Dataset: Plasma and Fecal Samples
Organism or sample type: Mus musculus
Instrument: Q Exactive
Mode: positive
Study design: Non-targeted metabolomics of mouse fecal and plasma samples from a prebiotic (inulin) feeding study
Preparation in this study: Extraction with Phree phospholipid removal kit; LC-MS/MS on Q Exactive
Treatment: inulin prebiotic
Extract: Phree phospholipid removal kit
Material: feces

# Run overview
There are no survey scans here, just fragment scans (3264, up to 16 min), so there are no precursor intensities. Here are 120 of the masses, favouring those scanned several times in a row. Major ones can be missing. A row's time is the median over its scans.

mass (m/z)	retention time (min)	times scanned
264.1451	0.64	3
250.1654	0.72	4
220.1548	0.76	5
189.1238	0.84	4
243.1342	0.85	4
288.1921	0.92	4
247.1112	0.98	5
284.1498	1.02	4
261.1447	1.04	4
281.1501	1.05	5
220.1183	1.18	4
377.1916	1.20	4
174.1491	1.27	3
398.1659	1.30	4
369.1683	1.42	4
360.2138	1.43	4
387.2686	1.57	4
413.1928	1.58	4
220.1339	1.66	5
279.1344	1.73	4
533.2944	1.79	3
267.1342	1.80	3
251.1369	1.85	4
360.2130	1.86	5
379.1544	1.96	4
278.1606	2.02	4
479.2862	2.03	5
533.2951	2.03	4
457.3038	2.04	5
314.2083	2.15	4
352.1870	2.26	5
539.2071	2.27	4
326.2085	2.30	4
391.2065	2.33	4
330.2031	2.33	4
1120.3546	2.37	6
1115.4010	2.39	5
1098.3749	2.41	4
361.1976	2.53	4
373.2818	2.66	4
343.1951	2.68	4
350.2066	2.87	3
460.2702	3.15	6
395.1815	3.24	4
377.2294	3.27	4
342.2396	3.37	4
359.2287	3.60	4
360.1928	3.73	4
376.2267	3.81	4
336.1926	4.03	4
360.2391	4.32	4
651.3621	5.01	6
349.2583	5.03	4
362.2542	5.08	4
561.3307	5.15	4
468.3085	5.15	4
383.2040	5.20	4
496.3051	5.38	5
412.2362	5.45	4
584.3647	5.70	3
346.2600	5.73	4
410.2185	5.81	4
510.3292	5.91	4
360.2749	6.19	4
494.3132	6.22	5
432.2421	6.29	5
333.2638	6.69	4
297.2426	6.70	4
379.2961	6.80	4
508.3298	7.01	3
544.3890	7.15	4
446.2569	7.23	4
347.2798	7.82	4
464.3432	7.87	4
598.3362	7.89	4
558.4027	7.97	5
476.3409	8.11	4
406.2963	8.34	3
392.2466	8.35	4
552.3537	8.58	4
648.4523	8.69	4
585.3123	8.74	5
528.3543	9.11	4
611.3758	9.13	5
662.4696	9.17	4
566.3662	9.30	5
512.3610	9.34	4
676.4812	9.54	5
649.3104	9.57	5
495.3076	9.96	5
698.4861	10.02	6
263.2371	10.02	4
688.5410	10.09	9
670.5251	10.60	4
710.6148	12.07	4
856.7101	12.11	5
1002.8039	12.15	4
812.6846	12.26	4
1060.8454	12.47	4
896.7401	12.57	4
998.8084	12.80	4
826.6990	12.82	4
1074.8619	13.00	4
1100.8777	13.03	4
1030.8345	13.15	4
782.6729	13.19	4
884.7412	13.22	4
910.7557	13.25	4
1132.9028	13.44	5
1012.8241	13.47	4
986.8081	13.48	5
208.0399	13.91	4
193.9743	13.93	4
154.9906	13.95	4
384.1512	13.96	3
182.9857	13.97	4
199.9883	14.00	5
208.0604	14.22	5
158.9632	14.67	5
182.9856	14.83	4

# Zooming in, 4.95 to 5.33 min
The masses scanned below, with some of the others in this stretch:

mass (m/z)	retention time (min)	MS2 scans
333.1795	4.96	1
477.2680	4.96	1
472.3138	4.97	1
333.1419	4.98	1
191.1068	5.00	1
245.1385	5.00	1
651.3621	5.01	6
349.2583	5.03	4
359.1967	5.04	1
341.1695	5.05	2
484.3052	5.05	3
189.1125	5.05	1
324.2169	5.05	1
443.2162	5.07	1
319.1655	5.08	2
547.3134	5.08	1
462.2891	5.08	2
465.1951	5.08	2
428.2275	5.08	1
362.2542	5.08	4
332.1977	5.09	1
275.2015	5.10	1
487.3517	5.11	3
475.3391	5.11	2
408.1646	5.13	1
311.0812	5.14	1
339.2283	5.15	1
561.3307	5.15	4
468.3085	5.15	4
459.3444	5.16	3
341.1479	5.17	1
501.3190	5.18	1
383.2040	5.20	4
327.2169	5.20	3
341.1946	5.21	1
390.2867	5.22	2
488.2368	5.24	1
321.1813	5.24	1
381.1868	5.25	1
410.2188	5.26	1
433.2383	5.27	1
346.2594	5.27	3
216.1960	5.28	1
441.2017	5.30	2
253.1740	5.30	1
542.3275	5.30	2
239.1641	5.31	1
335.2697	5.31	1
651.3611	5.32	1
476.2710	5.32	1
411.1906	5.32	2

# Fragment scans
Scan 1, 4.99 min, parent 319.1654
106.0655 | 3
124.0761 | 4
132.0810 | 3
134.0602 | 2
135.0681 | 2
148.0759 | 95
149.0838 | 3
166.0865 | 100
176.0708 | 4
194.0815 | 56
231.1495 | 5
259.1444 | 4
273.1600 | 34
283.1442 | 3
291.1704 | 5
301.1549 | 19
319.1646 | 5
Ion C17H23N2O4+, likely [M+H]+ of C17H22N2O4; structure open. (p = 0.95).
Peaks:
  124.0761 = C7H10NO+
  148.0759 = C9H10NO+
  166.0865 = C9H12NO2+
  176.0708 = C10H10NO2+
  194.0815 = C10H12NO3+
  231.1495 = C14H19N2O+
  259.1444 = C15H19N2O2+
  273.1600 = C16H21N2O2+
  291.1704 = C16H23N2O3+
  301.1549 = C17H21N2O3+
  319.1646 = precursor

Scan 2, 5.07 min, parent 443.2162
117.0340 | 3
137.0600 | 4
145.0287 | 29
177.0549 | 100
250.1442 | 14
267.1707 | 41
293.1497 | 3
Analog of Diferuloyl putrescine (COc1cc(C=CC(=O)NCCCCNC(=O)C=Cc2ccc(O)c(OC)c2)ccc1O); mass difference +2.0157, +H2. That gives C24H30N2O6 ([M+H]+). Likely change: two more hydrogens (a reduced form). Treat the relationship as a lead only.
Peaks:
  117.0340 = C8H5O+
  145.0287 = C9H5O2+
  177.0549 = C10H9O3+
  250.1442 = C14H20NO3+
  267.1707 = C14H23N2O3+
  293.1497 = C15H21N2O4+

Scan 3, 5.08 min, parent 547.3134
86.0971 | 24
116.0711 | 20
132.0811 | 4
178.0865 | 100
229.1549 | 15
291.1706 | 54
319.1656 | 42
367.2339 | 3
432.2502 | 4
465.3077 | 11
Ion C28H43N4O7+, likely [M+H]+ of C28H42N4O7; structure open. (p = 0.94).
Peaks:
  86.0971 = C5H12N+
  116.0711 = C5H10NO2+
  132.0811 = C9H10N+
  178.0865 = C10H12NO2+
  229.1549 = C11H21N2O3+
  291.1706 = C16H23N2O3+
  319.1656 = C17H23N2O4+
  465.3077 = C24H41N4O5+

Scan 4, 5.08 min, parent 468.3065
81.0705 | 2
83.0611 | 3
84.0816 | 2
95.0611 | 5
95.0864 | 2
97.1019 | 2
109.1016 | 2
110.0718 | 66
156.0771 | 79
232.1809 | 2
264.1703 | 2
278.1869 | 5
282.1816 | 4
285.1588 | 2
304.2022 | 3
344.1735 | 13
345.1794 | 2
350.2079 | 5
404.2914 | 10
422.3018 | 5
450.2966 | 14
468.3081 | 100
Ion C24H42N3O6+, likely [M+H]+ of C24H41N3O6; structure open. (p = 0.89). Class: Carboxylic acids and derivatives. A better scan would help confirm this.
Peaks:
  95.0611 = C5H7N2+
  110.0718 = C5H8N3+
  156.0771 = C6H10N3O2+
  278.1869 = C15H24N3O2+
  282.1816 = C14H24N3O3+
  350.2079 = C18H28N3O4+
  404.2914 = C23H38N3O3+
  422.3018 = C23H40N3O4+
  450.2966 = C24H40N3O5+
  468.3081 = precursor

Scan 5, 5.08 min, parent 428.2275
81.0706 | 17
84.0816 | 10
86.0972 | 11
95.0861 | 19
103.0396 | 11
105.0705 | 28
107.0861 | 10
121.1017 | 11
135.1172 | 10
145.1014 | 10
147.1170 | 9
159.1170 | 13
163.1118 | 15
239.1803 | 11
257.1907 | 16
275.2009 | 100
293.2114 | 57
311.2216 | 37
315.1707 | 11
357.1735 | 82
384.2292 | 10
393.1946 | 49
Fragments with one fitting formula: 159.1170 C12H15+, 147.1170 C11H15+, 145.1014 C11H13+, 135.1172 C10H15+, 121.1017 C9H13+, 107.0861 C8H11+, 105.0705 C8H9+, 103.0396 C4H7O3+, 95.0861 C7H11+, 86.0972 C5H12N+, 84.0816 C5H10N+, 81.0706 C6H9+.

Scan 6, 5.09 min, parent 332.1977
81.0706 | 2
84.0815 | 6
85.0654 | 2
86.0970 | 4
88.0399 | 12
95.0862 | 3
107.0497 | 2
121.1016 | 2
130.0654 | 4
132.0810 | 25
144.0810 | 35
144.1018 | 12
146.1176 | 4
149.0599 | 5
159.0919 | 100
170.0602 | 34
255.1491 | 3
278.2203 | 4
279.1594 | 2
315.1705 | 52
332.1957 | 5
Likely COC(=O)C(CC(C)C)NC(=O)C(N)Cc1c[nH]c2ccccc12 or a close isomer (C18H25N3O3, [M+H]+). (p = 0.74). Class: Carboxylic acids and derivatives.
Peaks:
  84.0815 = C5H10N+
  88.0399 = C3H6NO2+
  132.0810 = C9H10N+
  144.0810 = C10H10N+
  144.1018 = C7H14NO2+
  149.0599 = C9H9O2+
  159.0919 = C10H11N2+
  170.0602 = C11H8NO+
  315.1705 = C18H23N2O3+
  332.1957 = precursor

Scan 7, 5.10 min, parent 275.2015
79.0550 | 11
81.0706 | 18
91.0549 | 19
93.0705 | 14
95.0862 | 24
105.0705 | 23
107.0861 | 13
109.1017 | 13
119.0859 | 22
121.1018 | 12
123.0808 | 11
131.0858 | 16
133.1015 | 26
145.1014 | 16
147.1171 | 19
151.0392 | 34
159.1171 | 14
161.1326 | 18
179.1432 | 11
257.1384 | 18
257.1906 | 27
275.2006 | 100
Ion formula C18H27O2+; adduct and structure open. (p = 1.00).
Peaks:
  79.0550 = C6H7+
  81.0706 = C6H9+
  91.0549 = C7H7+
  93.0705 = C7H9+
  95.0862 = C7H11+
  105.0705 = C8H9+
  107.0861 = C8H11+
  109.1017 = C8H13+
  119.0859 = C9H11+
  121.1018 = C9H13+
  123.0808 = C8H11O+
  131.0858 = C10H11+
  133.1015 = C10H13+
  145.1014 = C11H13+
  147.1171 = C11H15+
  159.1171 = C12H15+
  161.1326 = C12H17+
  179.1432 = C12H19O+
  257.1906 = C18H25O+
  275.2006 = precursor

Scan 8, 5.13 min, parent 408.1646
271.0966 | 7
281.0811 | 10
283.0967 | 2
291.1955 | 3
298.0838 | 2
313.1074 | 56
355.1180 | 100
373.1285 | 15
Ion C20H26NO8+, likely [M+NH4]+ of C20H22O8; structure open. (p = 0.98).
Peaks:
  271.0966 = C16H15O4+
  281.0811 = C17H13O4+
  313.1074 = C18H17O5+
  355.1180 = C20H19O6+
  373.1285 = C20H21O7+
Ranked candidates for C20H22O8 [M+NH4]+:
  COc1cc(CCC(=O)O)cc(-c2cc(CCC(=O)O)cc(OC)c2O)c1O, p=0.19
  not listed, p=0.81

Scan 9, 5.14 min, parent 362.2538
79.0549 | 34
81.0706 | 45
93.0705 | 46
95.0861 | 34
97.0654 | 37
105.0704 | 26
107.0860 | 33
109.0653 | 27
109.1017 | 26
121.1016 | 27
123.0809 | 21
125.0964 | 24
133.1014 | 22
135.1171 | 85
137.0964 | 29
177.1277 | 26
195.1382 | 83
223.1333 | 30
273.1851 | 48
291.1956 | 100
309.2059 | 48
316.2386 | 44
Ion formula C18H36NO6+; adduct and structure open. (p = 1.00).
Peaks:
  79.0549 = C6H7+
  81.0706 = C6H9+
  93.0705 = C7H9+
  95.0861 = C7H11+
  97.0654 = C6H9O+
  105.0704 = C8H9+
  107.0860 = C8H11+
  109.0653 = C7H9O+
  109.1017 = C8H13+
  121.1016 = C9H13+
  123.0809 = C8H11O+
  125.0964 = C8H13O+
  133.1014 = C10H13+
  135.1171 = C10H15+
  137.0964 = C9H13O+
  177.1277 = C12H17O+
  195.1382 = C12H19O2+
  273.1851 = C18H25O2+
  291.1956 = C18H27O3+
  309.2059 = C18H29O4+

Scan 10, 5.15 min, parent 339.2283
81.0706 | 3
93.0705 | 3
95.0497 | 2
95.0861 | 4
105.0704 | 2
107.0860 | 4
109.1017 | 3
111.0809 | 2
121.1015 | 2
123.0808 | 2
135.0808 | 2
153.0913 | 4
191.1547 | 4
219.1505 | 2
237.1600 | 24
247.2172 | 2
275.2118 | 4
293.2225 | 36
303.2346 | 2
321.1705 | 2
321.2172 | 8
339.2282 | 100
Ion C18H31N2O4+, likely [M+H]+ of C18H30N2O4; structure open. (p = 0.82).
Peaks:
  81.0706 = C6H9+
  93.0705 = C7H9+
  95.0497 = C6H7O+
  95.0861 = C7H11+
  105.0704 = C8H9+
  107.0860 = C8H11+
  109.1017 = C8H13+
  111.0809 = C7H11O+
  121.1015 = C9H13+
  123.0808 = C8H11O+
  135.0808 = C9H11O+
  153.0913 = C9H13O2+
  191.1547 = C12H19N2+
  219.1505 = C13H19N2O+
  237.1600 = C13H21N2O2+
  247.2172 = C16H27N2+
  275.2118 = C17H27N2O+
  293.2225 = C17H29N2O2+
  321.2172 = C18H29N2O3+
  339.2282 = precursor

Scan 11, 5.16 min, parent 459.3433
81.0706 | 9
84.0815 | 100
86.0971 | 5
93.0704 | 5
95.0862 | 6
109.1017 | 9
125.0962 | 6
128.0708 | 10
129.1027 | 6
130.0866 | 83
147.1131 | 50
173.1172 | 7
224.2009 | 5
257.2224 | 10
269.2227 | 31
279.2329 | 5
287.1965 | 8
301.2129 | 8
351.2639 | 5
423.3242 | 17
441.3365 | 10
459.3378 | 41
Ion C24H47N2O6+, likely [M+H]+ of C24H46N2O6; structure open. (p = 0.72).
Peaks:
  81.0706 = C6H9+
  84.0815 = C5H10N+
  86.0971 = C5H12N+
  93.0704 = C7H9+
  95.0862 = C7H11+
  109.1017 = C8H13+
  125.0962 = C8H13O+
  128.0708 = C6H10NO2+
  129.1027 = C6H13N2O+
  130.0866 = C6H12NO2+
  147.1131 = C6H15N2O2+
  173.1172 = C9H17O3+
  224.2009 = C14H26NO+
  257.2224 = C14H29N2O2+
  269.2227 = C15H29N2O2+
  279.2329 = C18H31O2+
  287.1965 = C14H27N2O4+
  301.2129 = C15H29N2O4+
  423.3242 = C24H43N2O4+

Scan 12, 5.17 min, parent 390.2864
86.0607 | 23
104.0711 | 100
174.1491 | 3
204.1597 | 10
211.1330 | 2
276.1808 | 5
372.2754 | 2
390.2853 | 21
Tentative composition C20H40NO6+. Another ion of the same compound would help confirm this. (p = 0.69).
Peaks:
  86.0607 = C4H8NO+
  104.0711 = C4H10NO2+
  204.1597 = C10H22NO3+
  276.1808 = C13H26NO5+
  390.2853 = precursor

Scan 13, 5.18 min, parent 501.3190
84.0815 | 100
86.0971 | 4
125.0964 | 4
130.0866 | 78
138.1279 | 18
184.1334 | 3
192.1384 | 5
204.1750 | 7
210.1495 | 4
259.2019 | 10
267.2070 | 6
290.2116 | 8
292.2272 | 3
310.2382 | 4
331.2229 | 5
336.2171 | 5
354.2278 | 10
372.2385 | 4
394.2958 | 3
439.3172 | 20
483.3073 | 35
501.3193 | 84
Fragments with one fitting formula: 138.1279 C9H16N+, 84.0815 C5H10N+. Ranked ion formulas (unconfirmed): C25H45N2O8+ 0.48.

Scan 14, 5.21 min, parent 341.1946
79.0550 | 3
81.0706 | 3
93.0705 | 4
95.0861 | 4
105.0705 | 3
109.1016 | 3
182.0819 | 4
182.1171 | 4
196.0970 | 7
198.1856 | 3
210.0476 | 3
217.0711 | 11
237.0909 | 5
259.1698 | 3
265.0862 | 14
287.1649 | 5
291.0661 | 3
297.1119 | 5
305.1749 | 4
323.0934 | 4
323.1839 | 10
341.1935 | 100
Losses from the precursor: H2O to 323.1839, 2 H2O to 305.1749, 3 H2O to 287.1649. Fragments with one fitting formula: 109.1016 C8H13+, 105.0705 C8H9+, 95.0861 C7H11+, 93.0705 C7H9+, 81.0706 C6H9+, 79.0550 C6H7+.

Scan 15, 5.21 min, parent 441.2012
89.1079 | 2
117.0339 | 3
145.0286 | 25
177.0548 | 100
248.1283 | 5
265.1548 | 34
[M+H]+ of C24H28N2O6. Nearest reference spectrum Diferuloyl putrescine, COc1cc(C=CC(=O)NCCCCNC(=O)C=Cc2ccc(O)c(OC)c2)ccc1O; the fit is partial, so an isomer is as likely. Class: Benzenoids / Phenols.
Peaks:
  117.0339 = C8H5O+
  145.0286 = C9H5O2+
  177.0548 = C10H9O3+
  248.1283 = C14H18NO3+
  265.1548 = C14H21N2O3+

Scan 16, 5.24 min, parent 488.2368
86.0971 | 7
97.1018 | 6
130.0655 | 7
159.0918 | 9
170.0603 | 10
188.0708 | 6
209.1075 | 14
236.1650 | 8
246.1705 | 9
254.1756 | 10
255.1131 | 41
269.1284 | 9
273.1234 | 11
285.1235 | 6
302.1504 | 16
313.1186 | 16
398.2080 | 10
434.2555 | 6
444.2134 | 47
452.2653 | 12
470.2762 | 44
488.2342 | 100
Fragments with one fitting formula: 159.0918 C10H11N2+, 130.0655 C9H8N+, 97.1018 C7H13+, 86.0971 C5H12N+.

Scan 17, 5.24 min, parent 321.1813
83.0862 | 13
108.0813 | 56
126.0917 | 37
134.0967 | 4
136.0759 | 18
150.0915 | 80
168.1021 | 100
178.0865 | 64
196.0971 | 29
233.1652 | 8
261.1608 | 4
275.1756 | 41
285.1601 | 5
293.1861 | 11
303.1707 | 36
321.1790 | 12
Ion C17H25N2O4+, likely [M+H]+ of C17H24N2O4; structure open. (p = 0.92).
Peaks:
  83.0862 = C6H11+
  108.0813 = C7H10N+
  126.0917 = C7H12NO+
  134.0967 = C9H12N+
  136.0759 = C8H10NO+
  150.0915 = C9H12NO+
  168.1021 = C9H14NO2+
  178.0865 = C10H12NO2+
  196.0971 = C10H14NO3+
  233.1652 = C14H21N2O+
  261.1608 = C15H21N2O2+
  275.1756 = C16H23N2O2+
  285.1601 = C17H21N2O2+
  293.1861 = C16H25N2O3+
  303.1707 = C17H23N2O3+
  321.1790 = precursor

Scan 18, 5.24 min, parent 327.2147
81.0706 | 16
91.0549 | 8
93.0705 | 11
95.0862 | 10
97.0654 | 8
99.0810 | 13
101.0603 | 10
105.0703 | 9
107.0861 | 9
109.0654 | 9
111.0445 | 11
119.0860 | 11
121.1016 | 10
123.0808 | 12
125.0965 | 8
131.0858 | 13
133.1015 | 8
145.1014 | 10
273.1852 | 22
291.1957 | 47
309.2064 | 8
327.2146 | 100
Fragments with one fitting formula: 145.1014 C11H13+, 133.1015 C10H13+, 131.0858 C10H11+, 121.1016 C9H13+, 119.0860 C9H11+, 111.0445 C6H7O2+, 109.0654 C7H9O+, 107.0861 C8H11+, 105.0703 C8H9+, 101.0603 C5H9O2+, 99.0810 C6H11O+, 97.0654 C6H9O+, 95.0862 C7H11+, 93.0705 C7H9+, 91.0549 C7H7+, 81.0706 C6H9+.

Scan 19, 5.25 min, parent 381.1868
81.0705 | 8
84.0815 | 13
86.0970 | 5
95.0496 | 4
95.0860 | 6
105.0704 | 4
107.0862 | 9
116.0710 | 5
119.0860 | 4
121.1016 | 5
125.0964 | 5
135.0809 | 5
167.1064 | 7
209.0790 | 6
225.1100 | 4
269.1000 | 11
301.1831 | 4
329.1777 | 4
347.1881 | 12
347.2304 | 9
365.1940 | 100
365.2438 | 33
Fragments with one fitting formula: 107.0862 C8H11+, 95.0860 C7H11+, 84.0815 C5H10N+, 81.0705 C6H9+.

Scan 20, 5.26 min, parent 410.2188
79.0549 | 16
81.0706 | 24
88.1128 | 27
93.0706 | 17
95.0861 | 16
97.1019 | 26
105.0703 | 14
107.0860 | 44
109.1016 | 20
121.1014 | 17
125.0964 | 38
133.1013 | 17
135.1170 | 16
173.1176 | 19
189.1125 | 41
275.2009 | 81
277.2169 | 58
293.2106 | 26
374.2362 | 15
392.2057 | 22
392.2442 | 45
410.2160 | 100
Fragments with one fitting formula: 135.1170 C10H15+, 133.1013 C10H13+, 121.1014 C9H13+, 109.1016 C8H13+, 107.0860 C8H11+, 105.0703 C8H9+, 97.1019 C7H13+, 95.0861 C7H11+, 93.0706 C7H9+, 88.1128 C5H14N+, 81.0706 C6H9+, 79.0549 C6H7+.

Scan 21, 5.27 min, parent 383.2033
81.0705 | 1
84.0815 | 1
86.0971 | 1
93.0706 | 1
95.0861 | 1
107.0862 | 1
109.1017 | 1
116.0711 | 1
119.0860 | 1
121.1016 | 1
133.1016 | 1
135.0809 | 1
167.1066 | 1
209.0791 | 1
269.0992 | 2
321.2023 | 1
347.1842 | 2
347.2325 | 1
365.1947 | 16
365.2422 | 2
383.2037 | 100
Ion C18H32NaO7+, likely [M+Na]+ of C18H32O7; structure open. (p = 0.91).
Peaks:
  81.0705 = C6H9+
  95.0861 = C7H11+
  107.0862 = C8H11+
  109.1017 = C8H13+
  135.0809 = C9H11O+
  167.1066 = C10H15O2+
  209.0791 = C9H14NaO4+
  269.0992 = C11H18NaO6+
  365.1947 = C18H30NaO6+
  383.2037 = precursor

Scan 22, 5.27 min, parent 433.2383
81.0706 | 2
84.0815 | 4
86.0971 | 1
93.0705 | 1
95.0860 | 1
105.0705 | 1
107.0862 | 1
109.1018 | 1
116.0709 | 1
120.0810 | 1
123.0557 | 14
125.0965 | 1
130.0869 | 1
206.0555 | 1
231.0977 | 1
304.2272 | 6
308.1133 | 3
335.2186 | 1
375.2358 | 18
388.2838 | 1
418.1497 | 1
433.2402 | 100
Fragments with one fitting formula: 130.0869 C6H12NO2+, 120.0810 C8H10N+, 116.0709 C5H10NO2+, 109.1018 C8H13+, 107.0862 C8H11+, 105.0705 C8H9+, 95.0860 C7H11+, 93.0705 C7H9+, 86.0971 C5H12N+, 84.0815 C5H10N+, 81.0706 C6H9+.

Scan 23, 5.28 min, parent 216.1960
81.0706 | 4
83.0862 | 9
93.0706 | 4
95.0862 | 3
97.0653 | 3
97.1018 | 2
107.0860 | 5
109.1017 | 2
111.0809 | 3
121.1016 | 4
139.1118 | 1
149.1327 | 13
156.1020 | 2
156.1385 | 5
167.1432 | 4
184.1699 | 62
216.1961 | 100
Ion C12H26NO2+, likely [M+H]+ of C12H25NO2; structure open. (p = 0.91).
Peaks:
  81.0706 = C6H9+
  83.0862 = C6H11+
  93.0706 = C7H9+
  95.0862 = C7H11+
  97.0653 = C6H9O+
  107.0860 = C8H11+
  111.0809 = C7H11O+
  121.1016 = C9H13+
  149.1327 = C11H17+
  156.1385 = C9H18NO+
  167.1432 = C11H19O+
  184.1699 = C11H22NO+
  216.1961 = precursor
Ranked candidates for C12H25NO2 [M+H]+:
  methyl 11-aminoundecanoate, COC(=O)CCCCCCCCCCN, p=0.13
  not listed, p=0.87

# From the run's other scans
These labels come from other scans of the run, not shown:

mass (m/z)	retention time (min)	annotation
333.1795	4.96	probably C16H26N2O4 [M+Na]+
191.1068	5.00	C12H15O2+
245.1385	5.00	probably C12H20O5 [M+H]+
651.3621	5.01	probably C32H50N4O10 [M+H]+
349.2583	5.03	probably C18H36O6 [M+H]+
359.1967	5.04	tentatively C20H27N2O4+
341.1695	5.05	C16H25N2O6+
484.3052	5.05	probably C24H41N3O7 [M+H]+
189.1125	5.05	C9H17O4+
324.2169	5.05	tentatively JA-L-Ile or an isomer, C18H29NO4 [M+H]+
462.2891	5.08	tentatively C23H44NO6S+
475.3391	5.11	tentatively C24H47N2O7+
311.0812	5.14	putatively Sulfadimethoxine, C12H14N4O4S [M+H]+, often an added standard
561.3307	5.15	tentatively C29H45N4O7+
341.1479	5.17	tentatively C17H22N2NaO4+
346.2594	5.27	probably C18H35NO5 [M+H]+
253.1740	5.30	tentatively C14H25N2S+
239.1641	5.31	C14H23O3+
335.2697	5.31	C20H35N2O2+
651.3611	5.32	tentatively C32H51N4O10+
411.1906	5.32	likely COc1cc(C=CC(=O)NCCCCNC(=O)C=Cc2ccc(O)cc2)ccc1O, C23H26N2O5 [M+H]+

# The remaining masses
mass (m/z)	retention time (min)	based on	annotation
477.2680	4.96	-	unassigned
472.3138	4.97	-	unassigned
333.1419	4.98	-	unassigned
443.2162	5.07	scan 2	probably C24H30N2O6 [M+H]+
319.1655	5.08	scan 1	probably C17H22N2O4 [M+H]+
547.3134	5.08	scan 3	probably C28H42N4O7 [M+H]+
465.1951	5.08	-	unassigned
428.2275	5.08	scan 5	unassigned
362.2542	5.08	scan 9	C18H36NO6+
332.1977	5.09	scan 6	likely COC(=O)C(CC(C)C)NC(=O)C(N)Cc1c[nH]c2ccccc12 or an isomer, C18H25N3O3 [M+H]+
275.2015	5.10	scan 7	C18H27O2+
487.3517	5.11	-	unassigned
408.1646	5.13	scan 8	probably C20H22O8 [M+NH4]+
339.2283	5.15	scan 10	probably C18H30N2O4 [M+H]+
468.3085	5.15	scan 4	probably C24H41N3O6 [M+H]+
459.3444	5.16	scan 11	probably C24H46N2O6 [M+H]+
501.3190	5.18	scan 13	unassigned
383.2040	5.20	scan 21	probably C18H32O7 [M+Na]+
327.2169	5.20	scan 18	unassigned
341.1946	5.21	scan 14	unassigned
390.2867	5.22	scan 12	tentatively C20H40NO6+
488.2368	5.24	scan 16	unassigned
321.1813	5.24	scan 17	probably C17H24N2O4 [M+H]+
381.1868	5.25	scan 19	unassigned
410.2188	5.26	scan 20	unassigned
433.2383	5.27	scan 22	unassigned
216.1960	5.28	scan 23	probably C12H25NO2 [M+H]+
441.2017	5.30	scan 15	tentatively Diferuloyl putrescine or an isomer, C24H28N2O6 [M+H]+
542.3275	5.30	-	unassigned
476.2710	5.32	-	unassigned